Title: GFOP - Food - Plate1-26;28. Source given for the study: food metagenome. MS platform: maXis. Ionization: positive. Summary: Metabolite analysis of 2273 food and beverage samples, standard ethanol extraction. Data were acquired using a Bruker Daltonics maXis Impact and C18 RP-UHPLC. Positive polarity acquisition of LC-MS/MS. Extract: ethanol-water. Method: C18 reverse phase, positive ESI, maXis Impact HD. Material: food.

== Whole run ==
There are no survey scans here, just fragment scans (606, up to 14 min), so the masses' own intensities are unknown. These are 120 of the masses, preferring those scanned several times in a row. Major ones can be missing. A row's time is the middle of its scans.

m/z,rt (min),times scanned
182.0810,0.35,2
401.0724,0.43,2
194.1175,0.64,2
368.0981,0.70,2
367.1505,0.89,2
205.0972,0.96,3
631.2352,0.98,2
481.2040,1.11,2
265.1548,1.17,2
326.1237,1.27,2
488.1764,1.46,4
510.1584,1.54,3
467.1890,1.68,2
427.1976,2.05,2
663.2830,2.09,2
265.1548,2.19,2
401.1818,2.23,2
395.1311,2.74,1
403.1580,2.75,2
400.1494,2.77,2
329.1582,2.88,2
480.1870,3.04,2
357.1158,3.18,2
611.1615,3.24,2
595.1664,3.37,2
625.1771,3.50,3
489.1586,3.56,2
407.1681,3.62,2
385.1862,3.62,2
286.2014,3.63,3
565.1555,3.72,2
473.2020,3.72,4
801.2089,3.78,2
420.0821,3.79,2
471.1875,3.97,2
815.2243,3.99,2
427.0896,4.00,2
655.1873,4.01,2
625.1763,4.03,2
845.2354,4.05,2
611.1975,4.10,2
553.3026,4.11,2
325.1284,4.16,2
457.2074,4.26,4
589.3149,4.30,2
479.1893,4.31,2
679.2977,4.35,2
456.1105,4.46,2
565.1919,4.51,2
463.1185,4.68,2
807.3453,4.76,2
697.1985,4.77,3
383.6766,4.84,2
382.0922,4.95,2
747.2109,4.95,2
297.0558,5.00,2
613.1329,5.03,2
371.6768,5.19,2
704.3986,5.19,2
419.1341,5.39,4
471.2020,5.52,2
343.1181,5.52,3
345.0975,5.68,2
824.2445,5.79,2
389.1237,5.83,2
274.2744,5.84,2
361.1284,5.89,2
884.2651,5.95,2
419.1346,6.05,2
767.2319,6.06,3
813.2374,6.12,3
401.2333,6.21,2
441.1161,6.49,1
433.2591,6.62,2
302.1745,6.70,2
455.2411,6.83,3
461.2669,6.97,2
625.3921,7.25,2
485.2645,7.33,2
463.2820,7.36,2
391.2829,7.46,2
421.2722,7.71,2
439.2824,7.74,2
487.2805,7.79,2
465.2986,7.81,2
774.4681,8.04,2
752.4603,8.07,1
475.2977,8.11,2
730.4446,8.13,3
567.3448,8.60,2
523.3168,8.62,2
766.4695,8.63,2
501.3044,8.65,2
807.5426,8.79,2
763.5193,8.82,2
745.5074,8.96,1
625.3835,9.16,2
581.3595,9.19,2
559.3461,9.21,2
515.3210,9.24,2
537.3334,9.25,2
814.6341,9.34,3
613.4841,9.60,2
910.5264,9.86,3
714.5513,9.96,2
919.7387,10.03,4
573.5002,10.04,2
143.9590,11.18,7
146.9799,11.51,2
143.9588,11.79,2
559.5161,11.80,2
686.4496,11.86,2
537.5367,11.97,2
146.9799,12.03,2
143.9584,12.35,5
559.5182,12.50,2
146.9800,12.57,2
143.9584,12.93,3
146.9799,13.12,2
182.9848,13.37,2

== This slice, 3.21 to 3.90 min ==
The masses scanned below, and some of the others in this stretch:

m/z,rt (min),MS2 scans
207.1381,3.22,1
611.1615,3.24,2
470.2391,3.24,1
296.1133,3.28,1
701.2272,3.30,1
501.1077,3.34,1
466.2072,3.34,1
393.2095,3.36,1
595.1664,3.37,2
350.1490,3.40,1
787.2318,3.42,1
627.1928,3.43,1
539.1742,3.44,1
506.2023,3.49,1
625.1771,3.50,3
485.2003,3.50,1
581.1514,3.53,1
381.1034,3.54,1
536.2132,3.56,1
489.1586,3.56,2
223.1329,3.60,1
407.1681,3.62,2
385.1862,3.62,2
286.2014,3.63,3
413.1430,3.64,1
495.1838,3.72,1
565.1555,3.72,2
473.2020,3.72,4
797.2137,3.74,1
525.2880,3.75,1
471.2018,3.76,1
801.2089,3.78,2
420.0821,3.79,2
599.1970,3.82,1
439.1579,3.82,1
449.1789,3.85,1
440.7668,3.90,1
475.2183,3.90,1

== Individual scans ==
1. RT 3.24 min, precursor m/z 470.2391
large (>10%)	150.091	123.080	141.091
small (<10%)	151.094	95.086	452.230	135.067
Small ions: 150.091 C9H12NO+, 141.091 C8H13O2+, 123.080 C8H11O+, 95.086 C7H11+.

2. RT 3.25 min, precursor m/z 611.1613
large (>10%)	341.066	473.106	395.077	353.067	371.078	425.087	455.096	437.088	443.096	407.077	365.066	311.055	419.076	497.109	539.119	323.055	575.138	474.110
Composition C27H31O16+; not identified further.

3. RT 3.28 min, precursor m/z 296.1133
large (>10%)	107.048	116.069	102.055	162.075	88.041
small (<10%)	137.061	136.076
C14H18NO6+; most likely C14H17NO6 as [M+H]+. No structure assigned. A better scan would help confirm this. Confidence 0.92.
Assigned peaks: m/z 102.055 C4H8NO2+ (loss of C10H10O4); m/z 107.048 C7H7O+ (loss of C7H11NO5); m/z 136.076 C8H10NO+ (loss of C6H8O5); m/z 162.075 C6H12NO4+ (loss of C8H6O2)
Chance of each structure for C14H17NO6 [M+H]+: O=C(CCC(O)C(=O)O)NC(Cc1ccccc1)C(=O)O (in silico) (18%); 2-[[(1R)-1-carboxy-2-phenylethyl]amino]pentanedioic acid, O=C(O)CCC(NC(Cc1ccccc1)C(=O)O)C(=O)O (3%); other (79%)

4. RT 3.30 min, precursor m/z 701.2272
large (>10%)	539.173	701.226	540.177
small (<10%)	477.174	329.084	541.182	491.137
C29H42NaO18+; most likely C29H42O18 as [M+Na]+. No structure assigned. Confidence 0.86.
Assigned peaks: m/z 329.084 C12H18NaO9+; m/z 491.137 C18H28NaO14+; m/z 539.173 C23H32NaO13+ (loss of C6H10O5); m/z 701.226 C29H42NaO18+ precursor

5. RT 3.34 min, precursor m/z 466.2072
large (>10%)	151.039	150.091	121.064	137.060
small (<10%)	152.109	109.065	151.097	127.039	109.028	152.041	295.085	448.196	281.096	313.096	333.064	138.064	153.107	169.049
Ion formula probably C23H32NO9+. Confidence 0.80.
Assigned peaks: m/z 109.028 C6H5O2+; m/z 109.065 C7H9O+; m/z 121.064 C8H9O+; m/z 127.039 C6H7O3+; m/z 137.060 C8H9O2+; m/z 150.091 C9H12NO+; m/z 151.039 C8H7O3+; m/z 448.196 C23H30NO8+ (loss of H2O)

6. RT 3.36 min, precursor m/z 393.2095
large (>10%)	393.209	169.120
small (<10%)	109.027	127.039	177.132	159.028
[M+Na]+ of C16H34O9, probably Octaethylene glycol, OCCOCCOCCOCCOCCOCCOCCOCCO. Confidence 0.81. Likely class: Organooxygen compounds. Another ion of the same compound would help confirm this.
Assigned peaks: m/z 109.027 C6H5O2+; m/z 127.039 C6H7O3+; m/z 159.028 C6H7O5+; m/z 169.120 C8H18NaO2+; m/z 393.209 C16H34NaO9+ precursor

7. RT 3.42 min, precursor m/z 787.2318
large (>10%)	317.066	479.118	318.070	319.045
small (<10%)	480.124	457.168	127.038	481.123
Composition C34H43O21+; not identified further. Confidence 1.00. Likely class: Flavonoids.
Assigned peaks: m/z 127.038 C6H7O3+; m/z 317.066 C16H13O7+; m/z 319.045 C15H11O8+; m/z 479.118 C22H23O12+
Chance of each structure: COc1cc(-c2oc3cc(OC4OC(COC5OC(C)C(O)C(O)C5O)C(O)C(O)C4O)cc(O)c3c(=O)c2OC2OC(CO)C(O)C(O)C2O)ccc1O as [M+H]+ (12%); COc1cc(-c2oc3cc(OC4OC(CO)C(O)C(O)C4O)cc(O)c3c(=O)c2OC2OC(COC3OC(C)C(O)C(O)C3O)C(O)C(O)C2O)ccc1O as [M+H]+ (8%); COc1ccc(-c2oc3cc(OC4OC(CO)C(O)C(O)C4O)cc(O)c3c(=O)c2OC2OC(COC3OC(C)C(O)C(O)C3O)C(O)C(O)C2O)cc1O as [M+H]+ (7%); COc1cc(-c2[o+]c3cc(O)cc(OC4OC(CO)C(O)C(O)C4O)c3cc2OC2OC(COC3OC(C)C(O)C(O)C3O)C(O)C(O)C2O)cc(O)c1O as [M]+ (7%); other (66%)

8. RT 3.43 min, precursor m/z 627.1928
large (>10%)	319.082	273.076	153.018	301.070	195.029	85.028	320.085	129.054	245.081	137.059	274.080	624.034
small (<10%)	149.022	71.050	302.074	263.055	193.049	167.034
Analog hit: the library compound | CC1OC(OCC2OC(Oc3cc(O)cc4c3C(=O)C(O)(Cc3ccc(O)cc3)O4)C(O)C(O)C2O)C(O)C(O)C1O | [M+H]+ | delta +30.0106 | +CH2O. 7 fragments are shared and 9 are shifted. Formula C28H34O16, [M+H]+. The scaffold is a hypothesis.
Assigned peaks: m/z 71.050 C4H7O+; m/z 85.028 C4H5O2+; m/z 129.054 C6H9O3+; m/z 137.059 C8H9O2+; m/z 149.022 C8H5O3+; m/z 153.018 C7H5O4+; m/z 167.034 C8H7O4+; m/z 245.081 C14H13O4+; m/z 273.076 C15H13O5+; m/z 301.070 C16H13O6+; m/z 319.082 C16H15O7+

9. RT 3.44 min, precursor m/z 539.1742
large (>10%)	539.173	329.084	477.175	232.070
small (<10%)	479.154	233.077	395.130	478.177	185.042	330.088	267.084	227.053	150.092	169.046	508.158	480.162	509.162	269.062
Tentatively COc1cc(C=CCO)cc(OC)c1OC1OC(COC(=O)CC(C)(O)CC(=O)O)C(O)C(O)C1O or a related isomer (C23H32O13, [M+Na]+). Confidence 0.56. Likely class: Saccharolipids.
Assigned peaks: m/z 185.042 C6H10NaO5+; m/z 227.053 C8H12NaO6+; m/z 232.070 C11H13NaO4+•; m/z 233.077 C11H14NaO4+; m/z 267.084 C11H16NaO6+; m/z 269.062 C10H14NaO7+; m/z 329.084 C12H18NaO9+; m/z 395.130 C17H24NaO9+ (loss of C6H8O4); m/z 479.154 C23H27O11+; m/z 509.162 C22H30NaO12+ (loss of CH2O); m/z 539.173 C23H32NaO13+ precursor

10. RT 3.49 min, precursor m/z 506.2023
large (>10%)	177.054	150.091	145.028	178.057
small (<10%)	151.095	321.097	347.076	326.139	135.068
C25H32NO10+; most likely C25H31NO10 as [M+H]+. No structure assigned. Confidence 0.92.
Assigned peaks: m/z 145.028 C9H5O2+; m/z 150.091 C9H12NO+; m/z 177.054 C10H9O3+; m/z 321.097 C16H17O7+ (loss of C9H15NO3); m/z 326.139 C19H20NO4+ (loss of C6H12O6); m/z 347.076 C17H15O8+ (loss of C8H17NO2)

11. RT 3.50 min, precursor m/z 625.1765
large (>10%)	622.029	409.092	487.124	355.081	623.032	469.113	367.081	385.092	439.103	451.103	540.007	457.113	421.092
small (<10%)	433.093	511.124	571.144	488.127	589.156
Composition C28H33O16+; not identified further. Some main peaks are unassigned, so the spectrum may be mixed.

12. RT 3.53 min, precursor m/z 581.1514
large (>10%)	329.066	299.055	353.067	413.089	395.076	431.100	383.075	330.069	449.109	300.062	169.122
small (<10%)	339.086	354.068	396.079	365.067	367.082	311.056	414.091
Composition C26H29O15+; not identified further. Confidence 1.00. Likely class: Flavonoids.
Assigned peaks: m/z 169.122 C10H17O2+; m/z 299.055 C16H11O6+; m/z 300.062 C16H12O6+•; m/z 311.056 C17H11O6+; m/z 329.066 C17H13O7+; m/z 339.086 C19H15O6+; m/z 353.067 C19H13O7+; m/z 367.082 C20H15O7+; m/z 383.075 C20H15O8+ (loss of C6H14O7); m/z 449.109 C21H21O11+ (loss of C5H8O4)

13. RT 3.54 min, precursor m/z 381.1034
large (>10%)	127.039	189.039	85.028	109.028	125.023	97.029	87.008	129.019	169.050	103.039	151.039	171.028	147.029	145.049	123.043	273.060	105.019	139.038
C14H21O12+; most likely C14H20O12 as [M+H]+. No structure assigned. Confidence 0.76.
Assigned peaks: m/z 85.028 C4H5O2+; m/z 87.008 C3H3O3+; m/z 97.029 C5H5O2+; m/z 103.039 C4H7O3+; m/z 105.019 C3H5O4+; m/z 109.028 C6H5O2+; m/z 123.043 C7H7O2+; m/z 125.023 C6H5O3+; m/z 127.039 C6H7O3+; m/z 129.019 C5H5O4+; m/z 139.038 C7H7O3+; m/z 145.049 C6H9O4+; m/z 147.029 C5H7O5+; m/z 151.039 C8H7O3+; m/z 169.050 C8H9O4+; m/z 171.028 C7H7O5+; m/z 189.039 C7H9O6+ (loss of C7H12O6); m/z 273.060 C11H13O8+ (loss of C3H8O4)

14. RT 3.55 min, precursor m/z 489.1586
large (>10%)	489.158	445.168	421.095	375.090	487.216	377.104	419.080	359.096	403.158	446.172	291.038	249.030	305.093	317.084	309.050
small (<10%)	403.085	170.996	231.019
Losses from the precursor: CO2 to 445.168, C5H8 to 421.095, C3H2O3 to 403.158.

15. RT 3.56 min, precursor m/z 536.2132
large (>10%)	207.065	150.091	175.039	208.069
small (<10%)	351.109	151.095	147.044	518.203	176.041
C26H34NO11+; most likely C26H33NO11 as [M+H]+. No structure assigned. Confidence 0.91. Likely class: Cinnamic acids and derivatives.
Assigned peaks: m/z 147.044 C9H7O2+; m/z 150.091 C9H12NO+; m/z 175.039 C10H7O3+; m/z 207.065 C11H11O4+; m/z 518.203 C26H32NO10+ (loss of H2O)
Chance of each structure for C26H33NO11 [M+H]+: CNCC(O)c1ccc(OC2OC(COC(=O)C=Cc3cc(OC)c(O)c(OC)c3)C(O)C(O)C2O)cc1 (in silico) (14%); other (86%)

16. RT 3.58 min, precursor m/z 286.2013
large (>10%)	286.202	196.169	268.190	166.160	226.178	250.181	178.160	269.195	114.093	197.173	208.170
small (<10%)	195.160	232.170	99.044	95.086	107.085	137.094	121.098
Composition C15H28NO4+; not identified further. Confidence 0.98.
Assigned peaks: m/z 95.086 C7H11+ (loss of C8H17NO4); m/z 99.044 C5H7O2+ (loss of C10H21NO2); m/z 107.085 C8H11+ (loss of C7H17NO4); m/z 178.160 C12H20N+ (loss of C3H8O4); m/z 196.169 C12H22NO+ (loss of C3H6O3); m/z 208.170 C13H22NO+ (loss of C2H6O3); m/z 232.170 C15H22NO+ (loss of 3 H2O); m/z 250.181 C15H24NO2+ (loss of 2 H2O); m/z 268.190 C15H26NO3+ (loss of H2O); m/z 286.202 C15H28NO4+ precursor

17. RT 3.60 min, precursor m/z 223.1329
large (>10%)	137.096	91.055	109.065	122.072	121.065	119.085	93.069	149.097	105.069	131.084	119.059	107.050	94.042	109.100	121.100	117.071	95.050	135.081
Composition C13H19O3+; not identified further. Confidence 0.99.
Assigned peaks: m/z 91.055 C7H7+ (loss of C6H12O3); m/z 93.069 C7H9+ (loss of C6H10O3); m/z 94.042 C6H6O+•; m/z 95.050 C6H7O+ (loss of C7H12O2); m/z 105.069 C8H9+ (loss of C5H10O3); m/z 109.065 C7H9O+ (loss of C6H10O2); m/z 109.100 C8H13+ (loss of C5H6O3); m/z 119.085 C9H11+ (loss of C4H8O3); m/z 121.065 C8H9O+ (loss of C5H10O2); m/z 121.100 C9H13+ (loss of C4H6O3); m/z 122.072 C8H10O+•; m/z 135.081 C9H11O+ (loss of C4H8O2); m/z 137.096 C9H13O+ (loss of C4H6O2); m/z 149.097 C10H13O+ (loss of C3H6O2)

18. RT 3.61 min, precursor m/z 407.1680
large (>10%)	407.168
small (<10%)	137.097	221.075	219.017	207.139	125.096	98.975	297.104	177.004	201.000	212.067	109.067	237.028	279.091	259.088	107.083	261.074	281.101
Composition C19H28NaO8+; not identified further. Another ion of the same compound would help confirm this.

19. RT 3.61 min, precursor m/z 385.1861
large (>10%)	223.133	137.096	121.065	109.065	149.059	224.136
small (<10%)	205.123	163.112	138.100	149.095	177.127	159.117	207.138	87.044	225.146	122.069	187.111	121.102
C19H29O8+; most likely C19H28O8 as [M+H]+. No structure assigned. Confidence 0.96.
Assigned peaks: m/z 87.044 C4H7O2+; m/z 109.065 C7H9O+; m/z 121.065 C8H9O+; m/z 137.096 C9H13O+; m/z 149.059 C9H9O2+; m/z 159.117 C12H15+; m/z 163.112 C11H15O+; m/z 177.127 C12H17O+; m/z 205.123 C13H17O2+ (loss of C6H12O6); m/z 207.138 C13H19O2+ (loss of C6H10O6); m/z 223.133 C13H19O3+ (loss of C6H10O5)
Chance of each structure for C19H28O8 [M+H]+: CC1=CC(=O)CC(C)(C)C1C=CC(=O)COC1OC(CO)C(O)C(O)C1O (in silico) (10%); Excoecarioside B, CC1C=CC2(O1)C(COC1OC(CO)C(O)C(O)C1O)=CC(=O)CC2(C)C (7%); other (83%)

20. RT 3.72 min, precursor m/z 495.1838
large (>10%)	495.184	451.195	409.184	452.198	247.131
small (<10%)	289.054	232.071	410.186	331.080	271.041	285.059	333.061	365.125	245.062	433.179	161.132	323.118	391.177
C22H32NaO11+; most likely C22H32O11 as [M+Na]+. No structure assigned. Confidence 0.90.
Assigned peaks: m/z 161.132 C12H17+; m/z 232.071 C11H13NaO4+•; m/z 247.131 C13H20NaO3+; m/z 285.059 C10H14NaO8+; m/z 289.054 C9H14NaO9+; m/z 409.184 C19H30NaO8+ (loss of C3H2O3); m/z 451.195 C21H32NaO9+ (loss of CO2); m/z 495.184 C22H32NaO11+ precursor

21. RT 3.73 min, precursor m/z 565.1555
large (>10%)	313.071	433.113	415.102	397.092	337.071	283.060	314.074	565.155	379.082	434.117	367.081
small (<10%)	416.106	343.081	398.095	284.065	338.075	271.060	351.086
C26H29O14+; most likely C26H28O14 as [M+H]+. No structure assigned. Confidence 1.00.
Assigned peaks: m/z 271.060 C15H11O5+; m/z 283.060 C16H11O5+; m/z 313.071 C17H13O6+; m/z 337.071 C19H13O6+; m/z 343.081 C18H15O7+; m/z 351.086 C20H15O6+; m/z 367.081 C20H15O7+ (loss of C6H14O7); m/z 397.092 C21H17O8+ (loss of C5H12O6); m/z 415.102 C21H19O9+ (loss of C5H10O5); m/z 433.113 C21H21O10+ (loss of C5H8O4); m/z 565.155 C26H29O14+ precursor
Chance of each structure for C26H28O14 [M+H]+: Isovitexin 2''-O-arabinoside, O=c1cc(-c2ccc(O)cc2)oc2cc(O)c(C3OC(CO)C(O)C(O)C3OC3OCC(O)C(O)C3O)c(O)c12 (10%); O=c1cc(-c2ccc(O)cc2)oc2c(C3OC(CO)C(O)C(O)C3OC3OCC(O)C(O)C3O)c(O)cc(O)c12 (6%); O=c1cc(-c2ccc(O)cc2)oc2c(C3OC(CO)C(O)C(O)C3OC3OC(CO)C(O)C3O)c(O)cc(O)c12 (4%); other (80%)

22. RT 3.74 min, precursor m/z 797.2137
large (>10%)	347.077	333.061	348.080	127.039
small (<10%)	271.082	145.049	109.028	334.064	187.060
Composition C35H41O21+; not identified further. Confidence 0.99.
Assigned peaks: m/z 109.028 C6H5O2+; m/z 127.039 C6H7O3+; m/z 145.049 C6H9O4+; m/z 271.082 C12H15O7+; m/z 333.061 C16H13O8+; m/z 347.077 C17H15O8+

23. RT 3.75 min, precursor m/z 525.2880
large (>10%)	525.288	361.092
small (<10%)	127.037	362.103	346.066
Ion formula probably C22H46NaO12+. Another ion of the same compound would help confirm this.

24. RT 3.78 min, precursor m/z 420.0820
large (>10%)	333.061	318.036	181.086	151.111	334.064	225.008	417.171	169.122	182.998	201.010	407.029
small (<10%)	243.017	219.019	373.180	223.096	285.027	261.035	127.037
Small ions: 169.122 C10H17O2+, 151.111 C10H15O+.

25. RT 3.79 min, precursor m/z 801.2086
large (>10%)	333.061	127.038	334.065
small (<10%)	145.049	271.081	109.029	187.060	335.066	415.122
Composition C34H41O22+; not identified further. Confidence 0.99.
Assigned peaks: m/z 109.029 C6H5O2+; m/z 127.038 C6H7O3+; m/z 145.049 C6H9O4+; m/z 187.060 C8H11O5+; m/z 271.081 C12H15O7+; m/z 333.061 C16H13O8+

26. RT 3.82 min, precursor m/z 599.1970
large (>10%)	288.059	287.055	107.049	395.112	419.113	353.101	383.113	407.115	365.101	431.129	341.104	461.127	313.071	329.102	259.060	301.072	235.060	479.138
Composition C27H35O15+; not identified further.

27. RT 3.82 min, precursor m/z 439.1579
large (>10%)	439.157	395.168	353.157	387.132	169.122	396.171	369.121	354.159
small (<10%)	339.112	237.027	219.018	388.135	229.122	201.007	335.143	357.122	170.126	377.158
C19H28NaO10+; most likely C19H28O10 as [M+Na]+. No structure assigned. A better scan would help confirm this. Confidence 0.77.
Assigned peaks: m/z 169.122 C10H17O2+; m/z 353.157 C16H26NaO7+ (loss of C3H2O3); m/z 395.168 C18H28NaO8+ (loss of CO2)

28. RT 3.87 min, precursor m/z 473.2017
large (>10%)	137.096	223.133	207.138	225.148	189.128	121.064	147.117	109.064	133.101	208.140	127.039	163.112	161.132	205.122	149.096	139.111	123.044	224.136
Comes out with scan 20, and the two masses fit one molecule, C22H32O11, as [M+Na]+ there and [M+H]+ here. The ion is then C22H33O11+.
Assigned peaks: m/z 121.064 C8H9O+; m/z 123.044 C7H7O2+; m/z 127.039 C6H7O3+; m/z 133.101 C10H13+; m/z 137.096 C9H13O+; m/z 139.111 C9H15O+; m/z 147.117 C11H15+; m/z 149.096 C10H13O+; m/z 161.132 C12H17+; m/z 163.112 C11H15O+; m/z 189.128 C13H17O+; m/z 205.122 C13H17O2+; m/z 207.138 C13H19O2+; m/z 223.133 C13H19O3+; m/z 225.148 C13H21O3+

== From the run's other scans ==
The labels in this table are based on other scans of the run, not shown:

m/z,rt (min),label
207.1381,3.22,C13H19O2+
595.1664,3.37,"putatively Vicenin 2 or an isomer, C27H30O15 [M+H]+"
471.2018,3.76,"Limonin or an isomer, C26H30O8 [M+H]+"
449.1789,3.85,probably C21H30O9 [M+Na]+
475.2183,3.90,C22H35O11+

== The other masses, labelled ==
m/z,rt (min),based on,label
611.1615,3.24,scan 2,probably C27H31O16+
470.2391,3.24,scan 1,unknown
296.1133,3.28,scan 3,probably C14H17NO6 [M+H]+
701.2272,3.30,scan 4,probably C29H42O18 [M+Na]+
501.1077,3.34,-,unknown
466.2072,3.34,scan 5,tentatively C23H32NO9+
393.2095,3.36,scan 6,"likely Octaethylene glycol, C16H34O9 [M+Na]+, usually a lab contaminant"
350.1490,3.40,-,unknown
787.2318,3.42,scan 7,C34H43O21+
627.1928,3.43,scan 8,probably C28H34O16 [M+H]+
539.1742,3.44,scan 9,"tentatively COc1cc(C=CCO)cc(OC)c1OC1OC(COC(=O)CC(C)(O)CC(=O)O)C(O)C(O)C1O or an isomer, C23H32O13 [M+Na]+"
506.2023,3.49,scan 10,probably C25H31NO10 [M+H]+
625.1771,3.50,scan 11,probably C28H33O16+ (the spectrum may be mixed)
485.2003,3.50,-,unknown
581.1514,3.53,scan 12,C26H29O15+
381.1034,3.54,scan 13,probably C14H20O12 [M+H]+
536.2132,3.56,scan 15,probably C26H33NO11 [M+H]+
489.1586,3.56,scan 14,unknown
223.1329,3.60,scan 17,C13H19O3+
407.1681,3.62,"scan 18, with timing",probably [M+Na]+ of the molecule that gives 385.1862 (C19H28O8)
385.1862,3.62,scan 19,probably C19H28O8 [M+H]+
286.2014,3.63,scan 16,C15H28NO4+
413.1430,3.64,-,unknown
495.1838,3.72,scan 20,probably C22H32O11 [M+Na]+
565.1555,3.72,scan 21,probably C26H28O14 [M+H]+
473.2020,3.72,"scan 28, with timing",probably [M+H]+ of the molecule that gives 495.1838 (C22H32O11)
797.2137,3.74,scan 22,C35H41O21+
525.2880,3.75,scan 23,tentatively C22H46NaO12+
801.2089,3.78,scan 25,C34H41O22+
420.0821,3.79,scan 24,unknown
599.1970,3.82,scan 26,probably C27H35O15+
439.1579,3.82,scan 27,probably C19H28O10 [M+Na]+
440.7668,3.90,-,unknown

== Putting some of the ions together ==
- At 3.62 min, 2 masses probably come from one molecule, C19H28O8: 385.1862 [M+H]+ and 407.1681 [M+Na]+.
- At 3.72 min, 2 masses probably come from one molecule, C22H32O11: 495.1838 [M+Na]+ and 473.2020 [M+H]+.